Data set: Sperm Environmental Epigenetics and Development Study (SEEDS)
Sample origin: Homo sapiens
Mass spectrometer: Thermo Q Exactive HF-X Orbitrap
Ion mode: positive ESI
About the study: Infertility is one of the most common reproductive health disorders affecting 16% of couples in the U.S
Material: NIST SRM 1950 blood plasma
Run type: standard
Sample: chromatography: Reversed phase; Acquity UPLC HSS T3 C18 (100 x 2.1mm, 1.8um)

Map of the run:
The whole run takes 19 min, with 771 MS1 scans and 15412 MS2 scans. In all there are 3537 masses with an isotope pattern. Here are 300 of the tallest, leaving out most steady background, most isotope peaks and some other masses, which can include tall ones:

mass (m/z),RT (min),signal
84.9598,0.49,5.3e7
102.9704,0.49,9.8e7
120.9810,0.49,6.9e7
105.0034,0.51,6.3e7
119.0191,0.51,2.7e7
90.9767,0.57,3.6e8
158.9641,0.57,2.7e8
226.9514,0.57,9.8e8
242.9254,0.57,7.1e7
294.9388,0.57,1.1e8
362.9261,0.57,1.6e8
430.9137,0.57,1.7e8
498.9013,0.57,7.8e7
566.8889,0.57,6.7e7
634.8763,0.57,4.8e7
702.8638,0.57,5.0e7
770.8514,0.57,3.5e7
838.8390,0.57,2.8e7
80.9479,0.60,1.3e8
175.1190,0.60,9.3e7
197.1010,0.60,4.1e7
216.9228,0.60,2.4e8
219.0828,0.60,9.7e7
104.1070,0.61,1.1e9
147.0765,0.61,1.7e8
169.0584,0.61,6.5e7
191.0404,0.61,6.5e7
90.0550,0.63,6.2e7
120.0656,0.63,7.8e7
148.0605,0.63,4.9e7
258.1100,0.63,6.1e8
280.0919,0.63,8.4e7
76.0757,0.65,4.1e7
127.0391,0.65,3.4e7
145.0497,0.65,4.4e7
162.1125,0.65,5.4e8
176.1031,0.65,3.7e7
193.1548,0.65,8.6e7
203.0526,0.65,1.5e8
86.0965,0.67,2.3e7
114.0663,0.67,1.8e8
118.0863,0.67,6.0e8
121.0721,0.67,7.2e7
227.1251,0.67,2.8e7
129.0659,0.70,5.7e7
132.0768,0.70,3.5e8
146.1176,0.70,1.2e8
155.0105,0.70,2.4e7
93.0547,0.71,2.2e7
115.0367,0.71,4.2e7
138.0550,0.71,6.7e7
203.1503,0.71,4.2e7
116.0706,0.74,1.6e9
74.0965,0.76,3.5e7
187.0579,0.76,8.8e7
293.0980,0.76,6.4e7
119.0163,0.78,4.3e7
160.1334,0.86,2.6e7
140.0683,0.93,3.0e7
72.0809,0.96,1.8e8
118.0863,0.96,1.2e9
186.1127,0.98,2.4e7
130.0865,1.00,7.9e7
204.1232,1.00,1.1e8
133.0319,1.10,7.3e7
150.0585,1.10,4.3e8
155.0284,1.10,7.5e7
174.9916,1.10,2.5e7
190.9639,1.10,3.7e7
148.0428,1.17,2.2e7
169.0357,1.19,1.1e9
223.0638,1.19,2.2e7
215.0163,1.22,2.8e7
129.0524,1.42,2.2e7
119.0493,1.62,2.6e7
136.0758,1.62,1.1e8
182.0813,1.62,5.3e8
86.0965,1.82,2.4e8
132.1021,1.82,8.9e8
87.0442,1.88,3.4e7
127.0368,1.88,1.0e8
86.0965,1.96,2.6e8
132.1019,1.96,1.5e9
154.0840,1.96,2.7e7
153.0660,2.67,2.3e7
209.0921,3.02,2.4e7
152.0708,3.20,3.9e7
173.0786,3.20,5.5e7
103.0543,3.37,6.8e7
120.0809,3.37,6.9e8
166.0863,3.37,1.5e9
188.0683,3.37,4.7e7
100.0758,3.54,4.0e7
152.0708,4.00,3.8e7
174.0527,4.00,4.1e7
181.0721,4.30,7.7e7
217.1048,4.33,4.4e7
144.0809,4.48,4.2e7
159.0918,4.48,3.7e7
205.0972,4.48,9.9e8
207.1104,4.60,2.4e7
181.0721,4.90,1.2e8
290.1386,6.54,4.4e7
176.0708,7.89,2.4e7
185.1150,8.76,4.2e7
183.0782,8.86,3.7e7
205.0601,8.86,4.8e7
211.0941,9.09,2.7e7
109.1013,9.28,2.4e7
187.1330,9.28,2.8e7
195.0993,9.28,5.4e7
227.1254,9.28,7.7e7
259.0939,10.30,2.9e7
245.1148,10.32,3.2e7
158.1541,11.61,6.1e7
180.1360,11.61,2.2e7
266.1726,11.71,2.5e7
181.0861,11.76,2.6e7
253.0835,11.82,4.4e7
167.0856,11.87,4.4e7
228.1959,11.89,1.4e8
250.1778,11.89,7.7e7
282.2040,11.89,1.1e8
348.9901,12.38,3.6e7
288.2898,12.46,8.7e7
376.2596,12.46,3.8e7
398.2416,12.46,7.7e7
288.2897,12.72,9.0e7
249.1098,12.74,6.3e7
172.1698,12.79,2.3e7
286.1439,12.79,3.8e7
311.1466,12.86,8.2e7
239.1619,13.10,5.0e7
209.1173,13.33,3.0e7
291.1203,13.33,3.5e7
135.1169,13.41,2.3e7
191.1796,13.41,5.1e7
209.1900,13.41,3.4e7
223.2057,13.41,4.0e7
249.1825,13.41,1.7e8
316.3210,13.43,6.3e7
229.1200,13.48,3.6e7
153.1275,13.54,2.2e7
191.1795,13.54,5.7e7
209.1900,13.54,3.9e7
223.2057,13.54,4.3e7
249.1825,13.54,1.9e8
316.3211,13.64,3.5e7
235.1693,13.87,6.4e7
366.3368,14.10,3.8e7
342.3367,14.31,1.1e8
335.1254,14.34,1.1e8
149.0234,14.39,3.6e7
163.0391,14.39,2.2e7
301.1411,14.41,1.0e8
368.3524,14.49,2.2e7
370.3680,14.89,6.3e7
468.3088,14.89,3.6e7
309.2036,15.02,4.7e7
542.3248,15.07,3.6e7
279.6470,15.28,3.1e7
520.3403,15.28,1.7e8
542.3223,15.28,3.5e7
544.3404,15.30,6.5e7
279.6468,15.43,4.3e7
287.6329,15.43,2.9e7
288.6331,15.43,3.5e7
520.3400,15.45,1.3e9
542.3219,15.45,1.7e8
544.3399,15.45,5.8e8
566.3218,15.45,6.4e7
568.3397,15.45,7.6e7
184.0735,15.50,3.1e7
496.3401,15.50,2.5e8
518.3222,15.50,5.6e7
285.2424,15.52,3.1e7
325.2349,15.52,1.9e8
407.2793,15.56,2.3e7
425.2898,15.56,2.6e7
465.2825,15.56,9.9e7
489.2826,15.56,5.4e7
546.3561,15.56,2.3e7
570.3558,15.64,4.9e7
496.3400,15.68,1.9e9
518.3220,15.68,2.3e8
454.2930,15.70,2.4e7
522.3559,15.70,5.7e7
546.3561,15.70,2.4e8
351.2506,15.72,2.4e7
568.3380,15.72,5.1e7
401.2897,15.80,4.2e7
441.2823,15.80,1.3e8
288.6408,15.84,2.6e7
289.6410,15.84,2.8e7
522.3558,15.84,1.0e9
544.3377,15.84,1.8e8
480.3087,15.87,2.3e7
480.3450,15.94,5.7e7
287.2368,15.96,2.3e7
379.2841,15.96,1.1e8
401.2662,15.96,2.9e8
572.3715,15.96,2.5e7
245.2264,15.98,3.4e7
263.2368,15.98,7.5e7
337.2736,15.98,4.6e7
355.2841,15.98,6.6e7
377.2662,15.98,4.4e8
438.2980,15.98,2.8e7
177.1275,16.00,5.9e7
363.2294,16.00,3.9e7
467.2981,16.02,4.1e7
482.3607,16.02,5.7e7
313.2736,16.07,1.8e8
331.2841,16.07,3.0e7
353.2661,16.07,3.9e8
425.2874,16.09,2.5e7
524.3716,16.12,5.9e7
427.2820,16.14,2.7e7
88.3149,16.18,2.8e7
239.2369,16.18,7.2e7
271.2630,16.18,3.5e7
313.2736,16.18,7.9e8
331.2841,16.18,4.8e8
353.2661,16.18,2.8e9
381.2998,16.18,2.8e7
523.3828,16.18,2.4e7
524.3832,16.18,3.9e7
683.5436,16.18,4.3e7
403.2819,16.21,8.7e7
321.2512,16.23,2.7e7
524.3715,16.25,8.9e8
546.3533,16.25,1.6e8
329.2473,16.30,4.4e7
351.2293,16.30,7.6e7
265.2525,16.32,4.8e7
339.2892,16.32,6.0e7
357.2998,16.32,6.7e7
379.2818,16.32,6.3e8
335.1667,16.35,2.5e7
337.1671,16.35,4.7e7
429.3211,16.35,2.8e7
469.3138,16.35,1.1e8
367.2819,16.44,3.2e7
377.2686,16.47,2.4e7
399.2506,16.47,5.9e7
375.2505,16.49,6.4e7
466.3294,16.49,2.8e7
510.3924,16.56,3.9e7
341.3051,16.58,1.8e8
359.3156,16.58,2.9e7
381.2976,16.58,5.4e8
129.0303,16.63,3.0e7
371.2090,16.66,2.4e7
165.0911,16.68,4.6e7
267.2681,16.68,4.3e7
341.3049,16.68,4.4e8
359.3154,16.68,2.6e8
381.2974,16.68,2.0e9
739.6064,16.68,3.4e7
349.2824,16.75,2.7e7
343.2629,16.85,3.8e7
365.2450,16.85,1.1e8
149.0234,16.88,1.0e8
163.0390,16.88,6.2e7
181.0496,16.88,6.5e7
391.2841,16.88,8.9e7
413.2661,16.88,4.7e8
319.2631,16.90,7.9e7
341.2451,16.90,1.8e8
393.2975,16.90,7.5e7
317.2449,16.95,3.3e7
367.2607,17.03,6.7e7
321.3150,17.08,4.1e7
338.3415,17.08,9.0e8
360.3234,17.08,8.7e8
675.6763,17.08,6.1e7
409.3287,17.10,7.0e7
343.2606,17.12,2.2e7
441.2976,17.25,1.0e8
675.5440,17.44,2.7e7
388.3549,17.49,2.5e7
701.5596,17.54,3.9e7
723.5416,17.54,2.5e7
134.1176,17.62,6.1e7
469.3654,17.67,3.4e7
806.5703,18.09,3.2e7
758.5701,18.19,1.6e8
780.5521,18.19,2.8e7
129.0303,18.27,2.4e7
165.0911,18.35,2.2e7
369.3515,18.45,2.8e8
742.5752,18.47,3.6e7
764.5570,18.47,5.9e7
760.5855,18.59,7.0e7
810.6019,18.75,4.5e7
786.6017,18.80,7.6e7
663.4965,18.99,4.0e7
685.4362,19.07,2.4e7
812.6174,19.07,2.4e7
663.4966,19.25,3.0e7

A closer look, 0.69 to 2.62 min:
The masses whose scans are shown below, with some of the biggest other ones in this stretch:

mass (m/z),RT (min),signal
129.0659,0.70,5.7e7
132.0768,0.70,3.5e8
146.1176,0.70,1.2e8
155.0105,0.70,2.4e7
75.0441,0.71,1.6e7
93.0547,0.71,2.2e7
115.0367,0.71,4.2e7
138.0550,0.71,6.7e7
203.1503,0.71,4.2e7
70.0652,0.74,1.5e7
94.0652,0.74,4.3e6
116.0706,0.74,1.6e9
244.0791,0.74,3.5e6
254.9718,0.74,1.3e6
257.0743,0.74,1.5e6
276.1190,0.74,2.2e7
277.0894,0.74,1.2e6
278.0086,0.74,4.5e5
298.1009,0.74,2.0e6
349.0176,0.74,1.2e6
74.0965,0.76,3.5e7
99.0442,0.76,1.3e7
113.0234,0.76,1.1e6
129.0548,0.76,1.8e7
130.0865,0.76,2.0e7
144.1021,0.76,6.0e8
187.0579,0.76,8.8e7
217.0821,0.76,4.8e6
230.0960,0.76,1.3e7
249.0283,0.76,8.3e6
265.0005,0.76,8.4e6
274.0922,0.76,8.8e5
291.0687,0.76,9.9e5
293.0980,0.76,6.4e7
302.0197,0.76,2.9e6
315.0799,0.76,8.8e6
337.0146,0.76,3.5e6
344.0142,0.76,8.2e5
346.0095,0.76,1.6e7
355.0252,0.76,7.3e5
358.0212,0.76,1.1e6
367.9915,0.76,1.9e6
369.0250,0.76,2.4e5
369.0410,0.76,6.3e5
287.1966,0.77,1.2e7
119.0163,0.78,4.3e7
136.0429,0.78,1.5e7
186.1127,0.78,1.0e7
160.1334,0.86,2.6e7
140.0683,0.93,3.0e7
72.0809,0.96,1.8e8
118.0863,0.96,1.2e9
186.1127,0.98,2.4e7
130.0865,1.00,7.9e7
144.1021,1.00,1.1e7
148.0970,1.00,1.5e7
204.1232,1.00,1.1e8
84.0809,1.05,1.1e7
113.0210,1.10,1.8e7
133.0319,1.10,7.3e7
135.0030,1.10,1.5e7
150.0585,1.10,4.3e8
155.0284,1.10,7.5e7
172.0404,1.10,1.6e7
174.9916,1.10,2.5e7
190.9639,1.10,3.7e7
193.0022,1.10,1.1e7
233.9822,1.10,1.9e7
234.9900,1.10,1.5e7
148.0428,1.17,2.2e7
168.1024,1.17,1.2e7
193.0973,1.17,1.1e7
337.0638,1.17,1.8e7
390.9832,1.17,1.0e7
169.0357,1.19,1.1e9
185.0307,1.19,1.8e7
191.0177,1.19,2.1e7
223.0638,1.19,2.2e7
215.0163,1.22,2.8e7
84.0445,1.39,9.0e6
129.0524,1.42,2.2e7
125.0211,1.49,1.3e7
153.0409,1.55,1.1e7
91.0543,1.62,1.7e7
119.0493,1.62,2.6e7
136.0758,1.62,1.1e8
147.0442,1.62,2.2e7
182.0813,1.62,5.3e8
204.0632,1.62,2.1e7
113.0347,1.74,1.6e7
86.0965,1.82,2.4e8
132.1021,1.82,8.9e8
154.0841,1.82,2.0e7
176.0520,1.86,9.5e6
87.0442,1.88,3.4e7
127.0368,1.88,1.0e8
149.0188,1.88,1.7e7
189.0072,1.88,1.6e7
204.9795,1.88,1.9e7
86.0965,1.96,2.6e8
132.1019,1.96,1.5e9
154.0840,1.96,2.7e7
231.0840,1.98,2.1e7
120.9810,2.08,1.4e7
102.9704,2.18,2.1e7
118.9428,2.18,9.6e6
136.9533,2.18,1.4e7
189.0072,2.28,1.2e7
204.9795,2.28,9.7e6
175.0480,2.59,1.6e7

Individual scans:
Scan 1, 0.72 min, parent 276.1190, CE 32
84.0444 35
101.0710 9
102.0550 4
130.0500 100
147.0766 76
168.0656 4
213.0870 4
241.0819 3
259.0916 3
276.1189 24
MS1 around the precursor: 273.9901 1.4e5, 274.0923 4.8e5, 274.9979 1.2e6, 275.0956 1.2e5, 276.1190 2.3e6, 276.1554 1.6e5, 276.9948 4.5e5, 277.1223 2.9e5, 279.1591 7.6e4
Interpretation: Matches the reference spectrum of gamma-Glutamylglutamine. Formula C10H17N3O6, ion [M+H]+, structure NC(=O)CCC(NC(=O)CCC(N)C(=O)O)C(=O)O. Could also be Glu-Gln (NC(=O)CCC(NC(=O)C(N)CCC(=O)O)C(=O)O). Class: Carboxylic acids and derivatives.
Annotated peaks: 276.1189 precursor; 241.0819 C10H13N2O5+; 213.0870 C9H13N2O4+; 168.0656 C8H10NO3+; 147.0766 C5H11N2O3+; 130.0500 C5H8NO3+; 102.0550 C4H8NO2+; 101.0710 C4H9N2O+; 84.0444 C4H6NO+

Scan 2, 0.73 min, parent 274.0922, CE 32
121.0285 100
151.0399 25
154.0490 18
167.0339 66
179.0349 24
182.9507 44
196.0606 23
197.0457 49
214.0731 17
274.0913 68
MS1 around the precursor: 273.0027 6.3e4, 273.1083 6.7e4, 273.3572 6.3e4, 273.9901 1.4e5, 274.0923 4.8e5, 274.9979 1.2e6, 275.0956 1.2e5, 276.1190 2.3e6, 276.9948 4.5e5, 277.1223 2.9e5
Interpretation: The ion is C11H16NO7+. Confidence 1.00. Class: Organooxygen compounds.
Annotated peaks: 274.0913 precursor; 196.0606 C9H10NO4+; 179.0349 C9H7O4+; 167.0339 C8H7O4+; 151.0399 C8H7O3+; 121.0285 C7H5O2+

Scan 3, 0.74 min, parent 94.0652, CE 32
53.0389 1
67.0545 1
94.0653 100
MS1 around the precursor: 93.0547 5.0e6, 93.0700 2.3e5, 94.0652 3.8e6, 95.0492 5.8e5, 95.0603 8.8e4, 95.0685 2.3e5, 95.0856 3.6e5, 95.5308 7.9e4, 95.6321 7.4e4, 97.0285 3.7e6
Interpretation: The ion is C6H8N+. Confidence 1.00.
Annotated peaks: 94.0653 precursor; 67.0545 C5H7+; 53.0389 C4H5+

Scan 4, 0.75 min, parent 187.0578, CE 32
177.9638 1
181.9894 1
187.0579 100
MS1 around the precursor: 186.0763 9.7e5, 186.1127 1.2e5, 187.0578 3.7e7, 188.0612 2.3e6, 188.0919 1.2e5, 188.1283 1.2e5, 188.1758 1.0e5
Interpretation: The ion is C6H12NaO5+. This ion alone may not settle the call.

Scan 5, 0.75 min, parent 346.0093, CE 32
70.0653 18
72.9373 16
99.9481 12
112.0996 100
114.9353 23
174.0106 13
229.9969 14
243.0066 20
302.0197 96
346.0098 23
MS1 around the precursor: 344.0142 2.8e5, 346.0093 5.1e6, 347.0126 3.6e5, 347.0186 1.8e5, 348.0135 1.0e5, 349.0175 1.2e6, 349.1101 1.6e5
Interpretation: Reads as iron adduct ion (FeC10H14N2O8+). Confidence 0.72.

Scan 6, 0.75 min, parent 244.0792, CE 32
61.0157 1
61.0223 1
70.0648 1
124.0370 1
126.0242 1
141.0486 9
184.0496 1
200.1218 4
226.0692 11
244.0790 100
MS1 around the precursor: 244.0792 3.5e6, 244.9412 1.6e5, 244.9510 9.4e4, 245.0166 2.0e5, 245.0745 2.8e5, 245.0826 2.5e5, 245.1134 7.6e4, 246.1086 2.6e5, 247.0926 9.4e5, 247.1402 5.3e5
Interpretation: C8H15NNaO6+; most likely C8H15NO6 as [M+Na]+. No structure assigned.

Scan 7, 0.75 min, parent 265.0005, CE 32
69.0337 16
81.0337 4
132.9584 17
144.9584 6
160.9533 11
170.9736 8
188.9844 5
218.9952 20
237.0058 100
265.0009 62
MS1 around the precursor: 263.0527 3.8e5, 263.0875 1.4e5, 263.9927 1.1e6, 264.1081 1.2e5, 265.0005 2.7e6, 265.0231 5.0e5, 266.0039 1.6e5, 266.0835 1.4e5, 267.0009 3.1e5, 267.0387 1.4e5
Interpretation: Neutral losses: CO to 237.0058, CH2O2 to 218.9952, C5H8O4 to 132.9584. Small ions: 69.0337 C4H5O+. Ranked ion formulas (unconfirmed): C6H12NaO6P2+, score 0.10.

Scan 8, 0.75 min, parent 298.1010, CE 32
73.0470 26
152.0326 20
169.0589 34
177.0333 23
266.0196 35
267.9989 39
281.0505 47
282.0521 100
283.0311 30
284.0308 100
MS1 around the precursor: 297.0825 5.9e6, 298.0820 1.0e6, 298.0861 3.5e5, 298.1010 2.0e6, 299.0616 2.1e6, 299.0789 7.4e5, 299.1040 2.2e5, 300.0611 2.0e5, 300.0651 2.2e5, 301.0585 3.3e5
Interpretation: Elutes with scan 1, and the two masses fit one molecule, C10H17N3O6, as [M+H]+ there and [M+Na]+ here. Going by this scan only: Neutral losses: C5H7NO3 to 169.0589.

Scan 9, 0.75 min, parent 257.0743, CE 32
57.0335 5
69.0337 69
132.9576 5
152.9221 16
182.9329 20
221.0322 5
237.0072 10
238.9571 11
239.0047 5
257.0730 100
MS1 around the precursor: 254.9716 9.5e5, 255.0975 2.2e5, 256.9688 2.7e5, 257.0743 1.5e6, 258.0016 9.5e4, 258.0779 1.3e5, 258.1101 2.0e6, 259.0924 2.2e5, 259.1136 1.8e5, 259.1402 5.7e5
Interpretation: Small ions: 69.0337 C4H5O+, 57.0335 C3H5O+.

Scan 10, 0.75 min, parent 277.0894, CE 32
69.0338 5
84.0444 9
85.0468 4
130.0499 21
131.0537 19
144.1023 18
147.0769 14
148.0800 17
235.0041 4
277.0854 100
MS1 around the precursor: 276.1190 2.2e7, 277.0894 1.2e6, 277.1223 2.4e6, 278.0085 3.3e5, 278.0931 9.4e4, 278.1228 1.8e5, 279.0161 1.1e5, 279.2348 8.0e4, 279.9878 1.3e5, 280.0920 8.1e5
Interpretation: Small ions: 147.0769 C5H11N2O3+, 130.0499 C5H8NO3+, 84.0444 C4H6NO+, 69.0338 C4H5O+. The spectrum may be mixed.

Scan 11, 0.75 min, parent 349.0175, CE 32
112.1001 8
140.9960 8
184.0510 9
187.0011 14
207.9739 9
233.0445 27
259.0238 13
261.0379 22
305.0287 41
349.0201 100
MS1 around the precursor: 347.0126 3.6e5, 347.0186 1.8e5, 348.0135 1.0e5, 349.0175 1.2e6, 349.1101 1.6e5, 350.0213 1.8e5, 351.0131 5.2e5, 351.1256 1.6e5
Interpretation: Neutral losses: CO2 to 305.0287.

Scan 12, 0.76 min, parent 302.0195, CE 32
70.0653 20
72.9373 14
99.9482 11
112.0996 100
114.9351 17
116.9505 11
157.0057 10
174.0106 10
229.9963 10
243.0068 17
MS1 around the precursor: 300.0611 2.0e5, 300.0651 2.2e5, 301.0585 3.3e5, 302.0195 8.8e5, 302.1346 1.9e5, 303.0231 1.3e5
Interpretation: Small ions: 70.0653 C4H8N+.

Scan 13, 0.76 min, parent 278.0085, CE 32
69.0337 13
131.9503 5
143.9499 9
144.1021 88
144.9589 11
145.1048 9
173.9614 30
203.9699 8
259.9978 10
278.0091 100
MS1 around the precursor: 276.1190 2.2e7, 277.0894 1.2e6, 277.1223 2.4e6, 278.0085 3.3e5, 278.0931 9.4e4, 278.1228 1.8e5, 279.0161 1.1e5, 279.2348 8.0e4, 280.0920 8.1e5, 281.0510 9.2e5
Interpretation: Reads as iron adduct ion (FeC8H14O7+). Confidence 0.86.

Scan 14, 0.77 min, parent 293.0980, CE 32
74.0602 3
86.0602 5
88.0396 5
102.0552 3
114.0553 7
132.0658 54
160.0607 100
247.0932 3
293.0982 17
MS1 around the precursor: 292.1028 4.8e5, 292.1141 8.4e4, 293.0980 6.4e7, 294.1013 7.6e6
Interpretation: [M+H]+ of EDTA (C10H16N2O8); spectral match. O=C(O)CN(CCN(CC(=O)O)CC(=O)O)CC(=O)O. Class: Organic acids and derivatives > Carboxylic acids and derivatives.
Annotated peaks: 293.0982 precursor; 247.0932 C9H15N2O6+; 160.0607 C6H10NO4+; 132.0658 C5H10NO3+; 114.0553 C5H8NO2+; 102.0552 C4H8NO2+; 88.0396 C3H6NO2+; 86.0602 C4H8NO+; 74.0602 C3H8NO+

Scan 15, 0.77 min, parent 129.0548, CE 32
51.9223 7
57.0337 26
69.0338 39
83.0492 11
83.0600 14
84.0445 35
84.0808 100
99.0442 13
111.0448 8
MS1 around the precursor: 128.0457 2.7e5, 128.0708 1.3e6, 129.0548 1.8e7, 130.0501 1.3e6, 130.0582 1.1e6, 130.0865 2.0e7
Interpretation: Neutral losses: CH2O to 99.0442, CH2O2 to 83.0492, C2H4O2 to 69.0338. Small ions: 99.0442 C5H7O2+, 84.0445 C4H6NO+, 83.0600 C4H7N2+, 83.0492 C5H7O+, 69.0338 C4H5O+, 57.0337 C3H5O+.

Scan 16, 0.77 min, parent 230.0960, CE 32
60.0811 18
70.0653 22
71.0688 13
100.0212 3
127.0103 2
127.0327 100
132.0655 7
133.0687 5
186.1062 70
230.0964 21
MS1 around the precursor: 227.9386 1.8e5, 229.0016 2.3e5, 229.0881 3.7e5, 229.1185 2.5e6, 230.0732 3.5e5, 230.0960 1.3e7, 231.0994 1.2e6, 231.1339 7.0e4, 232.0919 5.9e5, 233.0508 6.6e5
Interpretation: The ion is C9H16N3O2S+. Confidence 1.00. Class: Carboxylic acids and derivatives.
Annotated peaks: 230.0964 precursor; 186.1062 C8H16N3S+; 133.0687 C6H13OS+; 127.0327 C5H7N2S+; 70.0653 C4H8N+; 60.0811 C3H10N+

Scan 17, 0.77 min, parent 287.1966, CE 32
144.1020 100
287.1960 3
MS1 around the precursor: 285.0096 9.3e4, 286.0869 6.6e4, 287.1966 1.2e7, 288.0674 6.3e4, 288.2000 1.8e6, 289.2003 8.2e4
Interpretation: The ion is C14H27N2O4+. Confidence 0.92. Class: Carboxylic acids and derivatives.
Annotated peaks: 287.1960 precursor; 144.1020 C7H14NO2+

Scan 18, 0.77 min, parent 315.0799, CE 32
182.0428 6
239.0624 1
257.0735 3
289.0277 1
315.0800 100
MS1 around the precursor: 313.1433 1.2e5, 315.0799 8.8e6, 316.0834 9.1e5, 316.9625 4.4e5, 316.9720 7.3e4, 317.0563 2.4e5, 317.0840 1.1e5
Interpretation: Elutes with scan 14, and together they fit one molecule, C10H16N2O8, as [M+H]+ there and [M+Na]+ here. Best structure, with high confidence: EDTA, O=C(O)CN(CCN(CC(=O)O)CC(=O)O)CC(=O)O (C10H16N2O8, [M+Na]+). Confidence 0.97. Class: Carboxylic acids and derivatives.
Annotated peaks: 315.0800 precursor; 182.0428 C6H9NNaO4+
Candidates for C10H16N2O8 [M+Na]+, with the chance of each: EDTA, O=C(O)CN(CCN(CC(=O)O)CC(=O)O)CC(=O)O 97%; none of these 3%

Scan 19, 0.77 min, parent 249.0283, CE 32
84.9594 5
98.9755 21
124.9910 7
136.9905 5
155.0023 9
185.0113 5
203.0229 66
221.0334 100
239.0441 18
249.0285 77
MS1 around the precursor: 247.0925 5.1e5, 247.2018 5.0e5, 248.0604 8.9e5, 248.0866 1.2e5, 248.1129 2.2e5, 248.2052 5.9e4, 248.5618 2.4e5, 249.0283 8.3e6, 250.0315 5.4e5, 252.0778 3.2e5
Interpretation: Reads as calcium adduct ion (CaC7H13O7+). Confidence 0.95.

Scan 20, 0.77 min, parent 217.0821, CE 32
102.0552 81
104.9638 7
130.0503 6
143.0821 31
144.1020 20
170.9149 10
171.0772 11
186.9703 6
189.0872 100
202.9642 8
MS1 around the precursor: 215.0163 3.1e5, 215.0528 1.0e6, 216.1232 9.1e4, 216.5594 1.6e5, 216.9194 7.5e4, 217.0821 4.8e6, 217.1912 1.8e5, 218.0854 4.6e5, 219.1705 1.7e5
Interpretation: The ion is C8H13N2O5+. Confidence 0.99. Class: Carboxylic acids and derivatives.
Annotated peaks: 189.0872 C7H13N2O4+; 171.0772 C7H11N2O3+; 143.0821 C6H11N2O2+; 130.0503 C5H8NO3+; 102.0552 C4H8NO2+

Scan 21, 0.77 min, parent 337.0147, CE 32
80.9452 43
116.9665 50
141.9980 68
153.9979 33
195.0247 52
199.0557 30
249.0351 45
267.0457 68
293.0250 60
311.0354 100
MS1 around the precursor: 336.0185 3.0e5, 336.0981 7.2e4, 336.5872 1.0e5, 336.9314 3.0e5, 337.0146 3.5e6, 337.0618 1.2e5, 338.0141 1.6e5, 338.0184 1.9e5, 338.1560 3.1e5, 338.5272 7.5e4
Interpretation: Neutral losses: CO2 to 293.0250.

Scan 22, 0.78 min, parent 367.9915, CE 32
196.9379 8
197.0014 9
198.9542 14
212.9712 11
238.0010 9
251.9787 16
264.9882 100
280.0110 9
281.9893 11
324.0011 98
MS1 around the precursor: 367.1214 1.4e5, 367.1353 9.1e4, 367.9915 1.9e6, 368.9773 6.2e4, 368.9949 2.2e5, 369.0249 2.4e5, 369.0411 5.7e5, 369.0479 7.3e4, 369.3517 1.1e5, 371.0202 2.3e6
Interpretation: Reads as iron adduct ion (FeC9H14NO11+). Confidence 0.80.

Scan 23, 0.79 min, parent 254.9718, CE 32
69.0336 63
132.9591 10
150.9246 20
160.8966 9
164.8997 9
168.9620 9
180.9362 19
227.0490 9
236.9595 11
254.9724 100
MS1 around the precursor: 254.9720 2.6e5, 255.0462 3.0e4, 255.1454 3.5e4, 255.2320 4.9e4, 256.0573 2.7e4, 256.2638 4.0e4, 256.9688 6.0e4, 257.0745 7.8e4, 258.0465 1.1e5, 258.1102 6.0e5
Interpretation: Ranked ion formulas (unconfirmed): C6H8O7PS+, score 0.09.

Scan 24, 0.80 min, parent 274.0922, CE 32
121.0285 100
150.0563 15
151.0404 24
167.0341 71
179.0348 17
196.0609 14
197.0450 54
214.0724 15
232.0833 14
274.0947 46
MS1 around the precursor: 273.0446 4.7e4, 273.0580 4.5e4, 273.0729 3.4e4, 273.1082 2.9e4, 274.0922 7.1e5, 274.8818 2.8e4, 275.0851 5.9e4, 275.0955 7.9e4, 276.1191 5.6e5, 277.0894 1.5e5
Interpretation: The ion is C11H16NO7+. Confidence 1.00. Class: Organooxygen compounds.
Annotated peaks: 274.0947 precursor; 197.0450 C9H9O5+; 196.0609 C9H10NO4+; 179.0348 C9H7O4+; 167.0341 C8H7O4+; 121.0285 C7H5O2+

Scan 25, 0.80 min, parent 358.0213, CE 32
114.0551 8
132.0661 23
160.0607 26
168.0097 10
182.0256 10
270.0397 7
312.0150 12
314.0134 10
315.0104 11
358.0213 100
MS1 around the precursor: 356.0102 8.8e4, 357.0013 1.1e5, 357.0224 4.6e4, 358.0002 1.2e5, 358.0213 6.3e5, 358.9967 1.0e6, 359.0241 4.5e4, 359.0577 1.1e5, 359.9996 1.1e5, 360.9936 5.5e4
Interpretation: Neutral losses: CH2O2 to 312.0150. Small ions: 132.0661 C5H10NO3+, 114.0551 C5H8NO2+. Ranked ion formulas (unconfirmed): C8H14N3O9P2+, score 0.27.

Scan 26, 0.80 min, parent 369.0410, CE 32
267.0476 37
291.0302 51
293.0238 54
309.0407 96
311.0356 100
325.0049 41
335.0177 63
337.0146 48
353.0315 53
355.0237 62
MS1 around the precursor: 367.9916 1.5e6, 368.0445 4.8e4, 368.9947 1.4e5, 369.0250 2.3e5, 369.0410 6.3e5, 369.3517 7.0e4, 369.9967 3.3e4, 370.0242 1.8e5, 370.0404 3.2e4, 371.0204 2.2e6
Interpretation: Neutral losses: CH4O to 337.0146.

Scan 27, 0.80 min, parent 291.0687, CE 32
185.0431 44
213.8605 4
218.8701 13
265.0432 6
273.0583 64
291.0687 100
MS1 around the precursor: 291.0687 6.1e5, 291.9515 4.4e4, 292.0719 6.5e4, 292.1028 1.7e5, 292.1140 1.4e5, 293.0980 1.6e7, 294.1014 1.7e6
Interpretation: The ion is C9H16NaO9+. Confidence 0.92.
Annotated peaks: 291.0687 precursor; 273.0583 C9H14NaO8+; 185.0431 C6H10NaO5+
Candidates for C9H16O9 [M+Na]+, with the chance of each: 2-(beta-mannosyl)-glyceric acid, O=C(O)C(CO)OC1OC(CO)C(O)C(O)C1O 47%; beta-mannosylglycerate, O=C(OC1OC(CO)C(O)C(O)C1O)C(O)CO 17%; none of these 36%

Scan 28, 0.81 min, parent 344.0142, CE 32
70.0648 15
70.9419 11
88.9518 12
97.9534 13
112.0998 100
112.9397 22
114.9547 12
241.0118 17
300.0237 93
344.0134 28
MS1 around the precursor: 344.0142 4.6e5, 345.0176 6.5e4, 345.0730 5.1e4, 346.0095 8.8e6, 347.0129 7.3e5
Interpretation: Neutral losses: CO2 to 300.0237. Small ions: 70.0648 C4H8N+.

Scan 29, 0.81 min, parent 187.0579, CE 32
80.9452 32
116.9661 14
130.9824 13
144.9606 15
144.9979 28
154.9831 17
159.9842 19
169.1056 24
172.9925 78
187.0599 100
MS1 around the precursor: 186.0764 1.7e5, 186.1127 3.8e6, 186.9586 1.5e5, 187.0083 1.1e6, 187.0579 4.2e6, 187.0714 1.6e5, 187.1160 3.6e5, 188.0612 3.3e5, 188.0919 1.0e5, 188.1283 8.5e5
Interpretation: Not annotated.

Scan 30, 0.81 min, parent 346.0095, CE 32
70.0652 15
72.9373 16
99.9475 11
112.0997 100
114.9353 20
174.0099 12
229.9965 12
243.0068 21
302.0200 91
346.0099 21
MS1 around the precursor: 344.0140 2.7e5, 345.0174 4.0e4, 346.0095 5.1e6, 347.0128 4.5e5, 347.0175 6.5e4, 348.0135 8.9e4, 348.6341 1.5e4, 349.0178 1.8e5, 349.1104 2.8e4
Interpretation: Reads as iron adduct ion (FeC10H14N2O8+). Confidence 0.72.

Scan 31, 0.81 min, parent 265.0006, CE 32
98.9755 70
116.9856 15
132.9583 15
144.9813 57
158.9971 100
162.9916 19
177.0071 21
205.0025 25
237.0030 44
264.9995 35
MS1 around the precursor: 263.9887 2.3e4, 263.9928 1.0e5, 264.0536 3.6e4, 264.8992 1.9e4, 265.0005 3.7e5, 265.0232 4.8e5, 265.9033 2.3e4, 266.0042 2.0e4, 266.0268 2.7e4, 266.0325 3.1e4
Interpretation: Reads as inorganic or metal-containing ion. A better scan would help confirm this. Confidence 0.78. The spectrum may be mixed.

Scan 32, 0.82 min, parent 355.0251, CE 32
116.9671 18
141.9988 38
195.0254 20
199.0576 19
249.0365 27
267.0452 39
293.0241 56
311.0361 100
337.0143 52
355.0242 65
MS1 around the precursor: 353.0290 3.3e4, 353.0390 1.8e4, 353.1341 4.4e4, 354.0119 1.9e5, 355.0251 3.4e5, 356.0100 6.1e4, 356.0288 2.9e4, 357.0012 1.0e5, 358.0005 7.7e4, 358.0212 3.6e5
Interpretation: Neutral losses: H2O to 337.0143, CO2 to 311.0361.

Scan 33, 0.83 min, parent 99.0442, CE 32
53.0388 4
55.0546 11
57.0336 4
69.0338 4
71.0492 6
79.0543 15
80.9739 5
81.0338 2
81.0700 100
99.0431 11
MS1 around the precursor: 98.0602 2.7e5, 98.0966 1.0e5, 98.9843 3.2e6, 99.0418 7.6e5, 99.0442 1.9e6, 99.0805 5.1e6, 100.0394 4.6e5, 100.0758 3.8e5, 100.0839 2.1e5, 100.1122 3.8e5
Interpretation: C5H7O2+; most likely C5H6O2 as [M+H]+. No structure assigned. The spectrum may be mixed.

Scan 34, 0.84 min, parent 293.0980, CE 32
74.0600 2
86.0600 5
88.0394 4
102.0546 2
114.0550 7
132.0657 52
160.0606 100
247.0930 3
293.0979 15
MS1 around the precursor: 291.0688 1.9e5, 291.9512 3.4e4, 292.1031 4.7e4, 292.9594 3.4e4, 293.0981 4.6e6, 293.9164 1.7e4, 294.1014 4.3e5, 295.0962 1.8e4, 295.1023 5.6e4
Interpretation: [M+H]+ of EDTA (C10H16N2O8); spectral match. O=C(O)CN(CCN(CC(=O)O)CC(=O)O)CC(=O)O. Compound class: Organic acids and derivatives / Carboxylic acids and derivatives.
Annotated peaks: 293.0979 precursor; 247.0930 C9H15N2O6+; 160.0606 C6H10NO4+; 132.0657 C5H10NO3+; 114.0550 C5H8NO2+; 102.0546 C4H8NO2+; 88.0394 C3H6NO2+; 86.0600 C4H8NO+; 74.0600 C3H8NO+

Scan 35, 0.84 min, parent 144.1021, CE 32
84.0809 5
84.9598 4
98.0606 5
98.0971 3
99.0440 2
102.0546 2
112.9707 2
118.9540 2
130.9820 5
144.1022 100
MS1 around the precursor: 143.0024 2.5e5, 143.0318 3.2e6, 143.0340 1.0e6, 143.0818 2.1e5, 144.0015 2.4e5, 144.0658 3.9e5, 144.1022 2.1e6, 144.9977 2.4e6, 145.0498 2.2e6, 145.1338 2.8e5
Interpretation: The ion is C7H14NO2+. Confidence 0.98.
Annotated peaks: 144.1022 precursor; 102.0546 C4H8NO2+; 99.0440 C5H7O2+; 98.0971 C6H12N+; 98.0606 C5H8NO+; 84.0809 C5H10N+

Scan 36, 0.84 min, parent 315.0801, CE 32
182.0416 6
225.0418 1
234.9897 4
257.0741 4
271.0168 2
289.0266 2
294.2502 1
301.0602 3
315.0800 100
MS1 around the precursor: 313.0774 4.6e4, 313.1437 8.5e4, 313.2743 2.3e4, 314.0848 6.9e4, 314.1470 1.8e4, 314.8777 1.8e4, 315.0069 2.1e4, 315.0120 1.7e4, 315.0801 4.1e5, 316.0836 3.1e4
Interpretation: Comes out with scan 14, and the two masses fit one molecule, C10H16N2O8, as [M+H]+ there and [M+Na]+ here. Likely EDTA, O=C(O)CN(CCN(CC(=O)O)CC(=O)O)CC(=O)O (C10H16N2O8, [M+Na]+). Confidence 0.74. Class: Carboxylic acids and derivatives.
Annotated peaks: 315.0800 precursor; 271.0168 C7H8N2NaO8+; 257.0741 C8H14N2NaO6+; 182.0416 C6H9NNaO4+
Candidates for C10H16N2O8 [M+Na]+, with the chance of each: EDTA, O=C(O)CN(CCN(CC(=O)O)CC(=O)O)CC(=O)O 74%; CC(=O)ON(CCN(CC(=O)O)CC(=O)O)CC(=O)O 4%; O=COCN(CCN(CC(=O)O)CC(=O)O)CC(=O)O 4%; none of these 18%

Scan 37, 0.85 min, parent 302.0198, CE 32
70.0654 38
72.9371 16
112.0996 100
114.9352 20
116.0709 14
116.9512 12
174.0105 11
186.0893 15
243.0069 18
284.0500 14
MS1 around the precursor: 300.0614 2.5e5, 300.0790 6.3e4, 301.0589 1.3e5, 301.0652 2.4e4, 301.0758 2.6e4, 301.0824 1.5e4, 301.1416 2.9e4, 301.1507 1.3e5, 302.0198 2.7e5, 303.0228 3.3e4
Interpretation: Small ions: 116.0709 C5H10NO2+, 70.0654 C4H8N+.

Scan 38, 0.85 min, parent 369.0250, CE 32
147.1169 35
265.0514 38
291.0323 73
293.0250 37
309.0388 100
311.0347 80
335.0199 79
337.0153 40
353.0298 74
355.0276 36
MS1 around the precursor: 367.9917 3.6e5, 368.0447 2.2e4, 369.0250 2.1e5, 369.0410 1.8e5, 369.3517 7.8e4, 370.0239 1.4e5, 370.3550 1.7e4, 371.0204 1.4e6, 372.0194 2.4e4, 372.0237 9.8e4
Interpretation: Small ions: 147.1169 C11H15+. The spectrum may be mixed.

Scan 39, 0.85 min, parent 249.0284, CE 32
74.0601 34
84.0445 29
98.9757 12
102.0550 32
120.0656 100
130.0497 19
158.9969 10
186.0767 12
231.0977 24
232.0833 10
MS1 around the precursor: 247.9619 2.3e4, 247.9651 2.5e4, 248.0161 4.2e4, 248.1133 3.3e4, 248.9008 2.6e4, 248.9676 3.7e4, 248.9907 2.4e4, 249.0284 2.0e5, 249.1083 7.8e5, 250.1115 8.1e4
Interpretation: Small ions: 130.0497 C5H8NO3+, 102.0550 C4H8NO2+, 84.0445 C4H6NO+, 74.0601 C3H8NO+. The spectrum may be mixed.

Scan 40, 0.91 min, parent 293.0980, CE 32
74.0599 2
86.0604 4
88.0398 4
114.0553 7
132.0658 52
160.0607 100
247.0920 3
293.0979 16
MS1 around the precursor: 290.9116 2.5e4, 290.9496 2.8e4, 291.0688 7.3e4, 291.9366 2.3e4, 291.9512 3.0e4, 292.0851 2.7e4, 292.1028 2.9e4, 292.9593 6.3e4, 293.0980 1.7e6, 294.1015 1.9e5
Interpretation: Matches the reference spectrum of EDTA. Formula C10H16N2O8, ion [M+H]+, structure O=C(O)CN(CCN(CC(=O)O)CC(=O)O)CC(=O)O. Compound class: Organic acids and derivatives > Carboxylic acids and derivatives.
Annotated peaks: 293.0979 precursor; 247.0920 C9H15N2O6+; 160.0607 C6H10NO4+; 132.0658 C5H10NO3+; 114.0553 C5H8NO2+; 88.0398 C3H6NO2+; 86.0604 C4H8NO+; 74.0599 C3H8NO+

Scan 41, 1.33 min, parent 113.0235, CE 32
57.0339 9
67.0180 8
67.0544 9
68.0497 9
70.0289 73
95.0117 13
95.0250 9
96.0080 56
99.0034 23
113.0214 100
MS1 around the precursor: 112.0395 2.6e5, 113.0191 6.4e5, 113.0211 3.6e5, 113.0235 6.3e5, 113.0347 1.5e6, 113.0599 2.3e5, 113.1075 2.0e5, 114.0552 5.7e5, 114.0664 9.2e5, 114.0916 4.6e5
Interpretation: The ion is C5H5O3+. A better scan would help confirm this. The spectrum may be mixed.

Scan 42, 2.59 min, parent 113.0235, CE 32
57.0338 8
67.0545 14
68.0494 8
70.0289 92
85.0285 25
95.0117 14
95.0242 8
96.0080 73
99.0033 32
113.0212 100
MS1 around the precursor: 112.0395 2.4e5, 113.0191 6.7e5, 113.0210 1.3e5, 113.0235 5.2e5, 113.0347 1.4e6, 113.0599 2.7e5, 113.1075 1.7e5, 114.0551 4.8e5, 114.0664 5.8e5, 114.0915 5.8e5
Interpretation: Best ion formula, uncertain: C5H5O3+. The spectrum may be mixed.

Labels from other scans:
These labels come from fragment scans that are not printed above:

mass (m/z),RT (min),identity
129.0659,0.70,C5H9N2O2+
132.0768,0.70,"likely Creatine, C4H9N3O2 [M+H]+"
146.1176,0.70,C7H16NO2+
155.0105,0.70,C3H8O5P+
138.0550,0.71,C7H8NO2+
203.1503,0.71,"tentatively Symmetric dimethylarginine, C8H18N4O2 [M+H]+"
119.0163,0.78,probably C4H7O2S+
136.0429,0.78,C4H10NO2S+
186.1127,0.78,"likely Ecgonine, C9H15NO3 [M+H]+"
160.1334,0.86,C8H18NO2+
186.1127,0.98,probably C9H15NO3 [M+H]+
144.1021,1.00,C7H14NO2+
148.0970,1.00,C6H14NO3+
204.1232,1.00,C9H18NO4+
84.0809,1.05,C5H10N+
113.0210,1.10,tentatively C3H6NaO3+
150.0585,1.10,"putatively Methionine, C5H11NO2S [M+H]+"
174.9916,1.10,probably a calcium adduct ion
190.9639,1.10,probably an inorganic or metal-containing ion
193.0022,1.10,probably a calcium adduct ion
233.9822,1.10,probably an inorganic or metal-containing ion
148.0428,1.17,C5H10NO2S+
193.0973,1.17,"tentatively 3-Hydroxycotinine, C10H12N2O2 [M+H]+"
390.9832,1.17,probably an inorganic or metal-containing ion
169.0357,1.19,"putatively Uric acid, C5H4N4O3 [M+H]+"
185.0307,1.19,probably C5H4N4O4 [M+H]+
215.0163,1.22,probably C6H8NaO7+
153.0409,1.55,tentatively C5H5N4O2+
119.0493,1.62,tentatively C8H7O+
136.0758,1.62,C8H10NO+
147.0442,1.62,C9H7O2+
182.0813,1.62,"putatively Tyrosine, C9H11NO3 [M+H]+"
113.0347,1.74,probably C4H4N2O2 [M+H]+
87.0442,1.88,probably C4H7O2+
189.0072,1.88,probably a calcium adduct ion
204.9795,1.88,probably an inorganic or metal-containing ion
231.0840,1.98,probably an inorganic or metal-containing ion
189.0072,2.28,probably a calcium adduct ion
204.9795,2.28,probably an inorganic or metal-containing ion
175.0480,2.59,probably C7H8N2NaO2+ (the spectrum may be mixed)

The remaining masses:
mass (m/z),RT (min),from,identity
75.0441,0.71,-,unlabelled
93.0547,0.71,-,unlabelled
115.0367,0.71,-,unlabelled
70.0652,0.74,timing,probably an in-source fragment of the molecule that gives 230.0960 (C9H16N3O2S+)
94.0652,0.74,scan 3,C6H8N+
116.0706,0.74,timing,probably [M+NH4]+ of the molecule that gives 99.0442 (C5H6O2)
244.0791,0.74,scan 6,probably C8H15NO6 [M+Na]+
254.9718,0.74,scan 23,unlabelled
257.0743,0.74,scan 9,unlabelled
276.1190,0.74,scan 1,"putatively gamma-Glutamylglutamine or an isomer, C10H17N3O6 [M+H]+"
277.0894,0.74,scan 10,unlabelled
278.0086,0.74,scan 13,probably an iron adduct ion
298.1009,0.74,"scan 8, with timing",probably [M+Na]+ of the molecule that gives 276.1190 (putatively gamma-Glutamylglutamine or an isomer)
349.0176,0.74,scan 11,unlabelled
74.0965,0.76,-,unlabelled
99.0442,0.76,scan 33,probably C5H6O2 [M+H]+ (the spectrum may be mixed)
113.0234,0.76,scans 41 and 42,probably C5H5O3+ (the spectrum may be mixed)
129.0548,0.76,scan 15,unlabelled
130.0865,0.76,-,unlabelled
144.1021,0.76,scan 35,C7H14NO2+
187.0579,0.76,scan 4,probably C6H12NaO5+
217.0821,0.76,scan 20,C8H13N2O5+
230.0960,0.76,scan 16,C9H16N3O2S+
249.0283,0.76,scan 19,probably a calcium adduct ion
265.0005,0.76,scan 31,probably an inorganic or metal-containing ion
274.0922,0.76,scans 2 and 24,C11H16NO7+
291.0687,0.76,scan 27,C9H16NaO9+
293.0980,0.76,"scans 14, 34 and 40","putatively EDTA, C10H16N2O8 [M+H]+, usually a lab contaminant"
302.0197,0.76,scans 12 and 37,unlabelled
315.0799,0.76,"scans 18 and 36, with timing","probably [M+Na]+ of the molecule that gives 293.0980 (putatively EDTA), usually a lab contaminant"
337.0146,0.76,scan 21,unlabelled
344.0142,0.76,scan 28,unlabelled
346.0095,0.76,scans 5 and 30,probably an iron adduct ion
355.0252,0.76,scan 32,unlabelled
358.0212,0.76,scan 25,unlabelled
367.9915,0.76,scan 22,probably an iron adduct ion
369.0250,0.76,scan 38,unlabelled
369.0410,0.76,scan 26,unlabelled
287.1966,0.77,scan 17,C14H27N2O4+
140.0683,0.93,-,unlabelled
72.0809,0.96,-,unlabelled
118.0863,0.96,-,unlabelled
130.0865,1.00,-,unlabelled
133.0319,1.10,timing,probably [M+H-NH3]+ of the molecule that gives 150.0585 (putatively Methionine)
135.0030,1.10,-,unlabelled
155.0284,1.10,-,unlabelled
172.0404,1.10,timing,probably [M+Na]+ of the molecule that gives 150.0585 (putatively Methionine)
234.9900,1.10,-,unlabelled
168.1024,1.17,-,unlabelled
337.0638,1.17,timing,probably [2M+H]+ of the molecule that gives 169.0357 (putatively Uric acid)
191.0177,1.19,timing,probably [M+Na]+ of the molecule that gives 169.0357 (putatively Uric acid)
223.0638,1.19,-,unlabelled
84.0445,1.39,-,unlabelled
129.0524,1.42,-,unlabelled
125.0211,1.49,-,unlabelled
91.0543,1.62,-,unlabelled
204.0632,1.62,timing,probably [M+Na]+ of the molecule that gives 182.0813 (putatively Tyrosine)
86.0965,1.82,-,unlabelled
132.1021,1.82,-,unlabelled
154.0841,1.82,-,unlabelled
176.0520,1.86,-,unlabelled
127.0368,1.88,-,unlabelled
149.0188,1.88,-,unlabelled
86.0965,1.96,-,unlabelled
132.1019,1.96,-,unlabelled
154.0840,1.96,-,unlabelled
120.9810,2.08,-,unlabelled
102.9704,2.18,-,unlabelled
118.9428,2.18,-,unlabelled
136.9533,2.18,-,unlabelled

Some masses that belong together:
- At 0.74 min, 2 masses probably come from one molecule, putatively gamma-Glutamylglutamine or an isomer (C10H17N3O6): 276.1190 [M+H]+ and 298.1009 [M+Na]+.
- At 0.76 min, 2 masses probably come from one molecule, putatively EDTA (C10H16N2O8), usually a lab contaminant: 293.0980 [M+H]+ and 315.0799 [M+Na]+.
- At 0.76 min, 2 masses probably come from one molecule, C5H6O2: 99.0442 [M+H]+ and 116.0706 [M+NH4]+.
- At 1.10 min, 3 masses probably come from one molecule, putatively Methionine (C5H11NO2S): 150.0585 [M+H]+, 172.0404 [M+Na]+ and 133.0319 [M+H-NH3]+.
- At 1.19 min, 3 masses probably come from one molecule, putatively Uric acid (C5H4N4O3): 169.0357 [M+H]+, 191.0177 [M+Na]+ and 337.0638 [2M+H]+.
- At 1.62 min, 2 masses probably come from one molecule, putatively Tyrosine (C9H11NO3): 182.0813 [M+H]+ and 204.0632 [M+Na]+.